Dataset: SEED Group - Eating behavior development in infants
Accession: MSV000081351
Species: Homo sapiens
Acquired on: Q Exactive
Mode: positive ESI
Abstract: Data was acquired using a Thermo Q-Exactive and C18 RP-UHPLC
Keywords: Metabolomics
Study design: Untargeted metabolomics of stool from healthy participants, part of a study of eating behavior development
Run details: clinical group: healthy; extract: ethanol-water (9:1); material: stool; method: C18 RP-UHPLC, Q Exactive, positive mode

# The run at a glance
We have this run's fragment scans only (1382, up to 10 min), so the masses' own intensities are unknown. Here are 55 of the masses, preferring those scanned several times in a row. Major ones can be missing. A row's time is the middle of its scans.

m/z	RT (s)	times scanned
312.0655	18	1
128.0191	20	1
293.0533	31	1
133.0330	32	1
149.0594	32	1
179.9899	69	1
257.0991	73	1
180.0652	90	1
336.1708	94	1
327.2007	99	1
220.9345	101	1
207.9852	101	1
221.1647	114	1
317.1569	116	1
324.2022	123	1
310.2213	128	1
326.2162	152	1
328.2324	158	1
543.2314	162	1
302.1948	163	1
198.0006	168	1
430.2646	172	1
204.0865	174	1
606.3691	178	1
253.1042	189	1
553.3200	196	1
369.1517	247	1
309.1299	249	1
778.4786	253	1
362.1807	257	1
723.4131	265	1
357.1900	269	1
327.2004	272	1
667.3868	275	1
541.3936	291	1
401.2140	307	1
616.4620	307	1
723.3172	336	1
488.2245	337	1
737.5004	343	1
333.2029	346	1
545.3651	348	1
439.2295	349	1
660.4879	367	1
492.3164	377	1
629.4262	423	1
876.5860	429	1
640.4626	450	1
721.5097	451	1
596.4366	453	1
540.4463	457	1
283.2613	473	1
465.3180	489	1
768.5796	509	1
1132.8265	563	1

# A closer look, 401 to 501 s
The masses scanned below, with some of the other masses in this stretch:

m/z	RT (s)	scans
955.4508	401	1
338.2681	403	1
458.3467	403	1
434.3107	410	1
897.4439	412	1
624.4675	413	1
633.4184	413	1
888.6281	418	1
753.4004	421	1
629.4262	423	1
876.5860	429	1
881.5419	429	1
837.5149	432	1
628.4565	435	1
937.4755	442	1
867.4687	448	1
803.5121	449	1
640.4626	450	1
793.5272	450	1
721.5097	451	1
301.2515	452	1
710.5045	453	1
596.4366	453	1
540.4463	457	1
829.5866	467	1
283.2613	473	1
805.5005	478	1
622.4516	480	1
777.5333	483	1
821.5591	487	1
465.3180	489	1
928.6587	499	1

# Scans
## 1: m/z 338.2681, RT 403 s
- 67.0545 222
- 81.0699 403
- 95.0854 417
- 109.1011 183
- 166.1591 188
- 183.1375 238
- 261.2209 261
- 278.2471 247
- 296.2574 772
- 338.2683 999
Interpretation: Ion formula C20H36NO3+; adduct and structure open. Estimated probability 0.99.
Peaks: 67.0545 C5H7+; 81.0699 C6H9+; 95.0854 C7H11+; 109.1011 C8H13+; 166.1591 C11H20N+ loss of C9H16O3; 183.1375 C11H19O2+ loss of C9H17NO; 261.2209 C18H29O+ loss of C2H7NO2; 278.2471 C18H32NO+ loss of C2H4O2; 296.2574 C18H34NO2+ loss of C2H2O; 338.2683 precursor

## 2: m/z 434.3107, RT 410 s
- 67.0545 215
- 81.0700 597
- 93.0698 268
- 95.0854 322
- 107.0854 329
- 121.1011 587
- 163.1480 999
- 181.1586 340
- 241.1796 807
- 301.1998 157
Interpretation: C22H44NO7+; most likely C22H40O7 as [M+NH4]+. No structure assigned. Estimated probability 0.98.
Peaks: 67.0545 C5H7+; 81.0700 C6H9+; 93.0698 C7H9+; 95.0854 C7H11+; 107.0854 C8H11+; 121.1011 C9H13+; 163.1480 C12H19+; 181.1586 C12H21O+; 241.1796 C14H25O3+ loss of C8H19NO4; 301.1998 C16H29O5+ loss of C6H15NO2

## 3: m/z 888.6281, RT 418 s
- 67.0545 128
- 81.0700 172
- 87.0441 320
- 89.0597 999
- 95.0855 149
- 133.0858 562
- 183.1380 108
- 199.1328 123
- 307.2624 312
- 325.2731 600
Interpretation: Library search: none. Formula: undetermined. Low-mass fragments fit 95.0855 C7H11+, 89.0597 C4H9O2+, 87.0441 C4H7O2+, 81.0700 C6H9+, 67.0545 C5H7+. Often a marker: 89.0597 (polyethylene glycol unit); isomers are possible.

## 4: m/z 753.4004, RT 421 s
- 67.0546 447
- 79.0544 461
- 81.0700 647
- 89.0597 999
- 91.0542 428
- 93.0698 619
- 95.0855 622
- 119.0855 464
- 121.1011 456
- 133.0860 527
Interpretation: C39H61O14+ fits the precursor's mass; [M+H]+ of C39H60O14. Structure not assigned.
Peaks: 67.0546 C5H7+; 79.0544 C6H7+; 81.0700 C6H9+; 89.0597 C4H9O2+; 91.0542 C7H7+; 93.0698 C7H9+; 95.0855 C7H11+; 119.0855 C9H11+; 121.1011 C9H13+

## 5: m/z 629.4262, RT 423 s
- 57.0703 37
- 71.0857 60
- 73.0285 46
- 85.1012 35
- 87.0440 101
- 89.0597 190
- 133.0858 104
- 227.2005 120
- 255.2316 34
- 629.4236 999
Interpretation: C32H62NaO10+; most likely C32H62O10 as [M+Na]+. No structure assigned. Another ion of the same compound would help confirm this. Estimated probability 0.76.
Peaks: 57.0703 C4H9+; 71.0857 C5H11+; 73.0285 C3H5O2+; 85.1012 C6H13+; 87.0440 C4H7O2+; 89.0597 C4H9O2+; 227.2005 C14H27O2+; 255.2316 C16H31O2+; 629.4236 precursor

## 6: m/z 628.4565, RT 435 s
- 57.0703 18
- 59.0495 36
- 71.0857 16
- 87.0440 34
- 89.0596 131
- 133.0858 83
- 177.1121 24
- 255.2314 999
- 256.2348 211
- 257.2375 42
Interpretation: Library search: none. Candidate ion formulas, none certain: C38H62NO6+, score 0.50. Low-mass fragments fit 89.0596 C4H9O2+.

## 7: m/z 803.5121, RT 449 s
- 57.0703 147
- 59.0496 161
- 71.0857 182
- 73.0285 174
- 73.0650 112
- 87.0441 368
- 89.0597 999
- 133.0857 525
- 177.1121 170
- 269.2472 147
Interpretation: C40H76NaO14+; most likely C40H76O14 as [M+Na]+. No structure assigned. Another ion of the same compound would help confirm this. Estimated probability 0.78.
Peaks: 57.0703 C4H9+; 59.0496 C3H7O+; 71.0857 C5H11+; 73.0285 C3H5O2+; 73.0650 C4H9O+; 87.0441 C4H7O2+; 89.0597 C4H9O2+; 177.1121 C8H17O4+; 269.2472 C17H33O2+

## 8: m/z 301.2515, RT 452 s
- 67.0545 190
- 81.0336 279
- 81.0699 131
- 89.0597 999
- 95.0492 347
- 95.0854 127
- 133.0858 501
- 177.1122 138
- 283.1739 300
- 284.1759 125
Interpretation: Ion formula C21H33O+; adduct and structure open. This scan alone may not settle the call. Much of the strong signal is not assigned to this ion.

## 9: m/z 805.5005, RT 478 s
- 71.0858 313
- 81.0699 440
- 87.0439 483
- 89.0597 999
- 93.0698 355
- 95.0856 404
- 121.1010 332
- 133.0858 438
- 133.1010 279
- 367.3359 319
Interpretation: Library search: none. Formula: undetermined. Low-mass fragments fit 121.1010 C9H13+, 95.0856 C7H11+, 93.0698 C7H9+, 89.0597 C4H9O2+, 87.0439 C4H7O2+, 81.0699 C6H9+, 71.0858 C5H11+. Often a marker: 89.0597 (polyethylene glycol unit); isomers are possible.

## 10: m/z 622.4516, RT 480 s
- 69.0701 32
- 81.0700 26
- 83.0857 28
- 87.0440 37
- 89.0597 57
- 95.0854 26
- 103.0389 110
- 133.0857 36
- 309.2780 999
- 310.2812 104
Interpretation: Tentatively Tween 80, CCCCCCCCC=CCCCCCCCC(=O)OCCOCC(OCCO)C1OCC(OCCO)C1OCCO or a related isomer (C32H60O10, [M+NH4]+). Estimated probability 0.56.
Possible structures for C32H60O10 [M+NH4]+ (probability): Tween 80, CCCCCCCCC=CCCCCCCCC(=O)OCCOCC(OCCO)C1OCC(OCCO)C1OCCO, p=0.18; other, p=0.82
Peaks: 89.0597 C4H9O2+; 103.0389 C4H7O3+; 309.2780 C20H37O2+

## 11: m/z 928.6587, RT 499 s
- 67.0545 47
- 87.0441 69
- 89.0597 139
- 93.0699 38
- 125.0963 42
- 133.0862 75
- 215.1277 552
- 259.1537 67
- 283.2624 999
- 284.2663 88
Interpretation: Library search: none. Formula: undetermined. Low-mass fragments fit 89.0597 C4H9O2+, 87.0441 C4H7O2+.

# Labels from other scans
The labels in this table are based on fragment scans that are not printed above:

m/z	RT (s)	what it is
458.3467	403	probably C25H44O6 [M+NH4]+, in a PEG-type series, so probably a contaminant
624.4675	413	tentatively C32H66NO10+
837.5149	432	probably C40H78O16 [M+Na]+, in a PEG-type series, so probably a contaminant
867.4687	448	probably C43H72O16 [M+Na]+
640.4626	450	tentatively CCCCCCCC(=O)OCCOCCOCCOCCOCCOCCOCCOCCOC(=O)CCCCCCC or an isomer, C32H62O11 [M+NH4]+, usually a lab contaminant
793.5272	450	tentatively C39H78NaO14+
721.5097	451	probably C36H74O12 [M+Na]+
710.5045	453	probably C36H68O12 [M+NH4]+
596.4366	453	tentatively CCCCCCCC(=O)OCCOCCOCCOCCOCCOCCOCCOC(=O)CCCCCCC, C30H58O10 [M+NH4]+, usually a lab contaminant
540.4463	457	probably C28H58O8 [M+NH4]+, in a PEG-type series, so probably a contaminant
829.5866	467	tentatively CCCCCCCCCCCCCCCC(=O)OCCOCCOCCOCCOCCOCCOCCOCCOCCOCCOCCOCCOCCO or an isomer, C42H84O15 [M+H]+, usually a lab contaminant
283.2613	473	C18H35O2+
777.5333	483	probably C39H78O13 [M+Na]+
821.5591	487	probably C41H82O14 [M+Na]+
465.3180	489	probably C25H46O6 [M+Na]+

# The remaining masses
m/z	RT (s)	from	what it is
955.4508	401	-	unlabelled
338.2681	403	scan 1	C20H36NO3+
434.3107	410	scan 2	probably C22H40O7 [M+NH4]+
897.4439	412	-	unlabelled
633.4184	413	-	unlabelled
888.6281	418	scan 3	unlabelled
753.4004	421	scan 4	probably C39H60O14 [M+H]+
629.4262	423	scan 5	probably C32H62O10 [M+Na]+
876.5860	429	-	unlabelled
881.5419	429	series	likely a PEG-type polymer or detergent, in a series with steps of C2H4O
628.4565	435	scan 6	unlabelled
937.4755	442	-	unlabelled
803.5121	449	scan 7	probably C40H76O14 [M+Na]+
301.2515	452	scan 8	probably C21H33O+ (the spectrum may be mixed)
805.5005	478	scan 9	unlabelled
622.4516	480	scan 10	tentatively Tween 80 or an isomer, C32H60O10 [M+NH4]+, usually a lab contaminant
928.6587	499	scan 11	unlabelled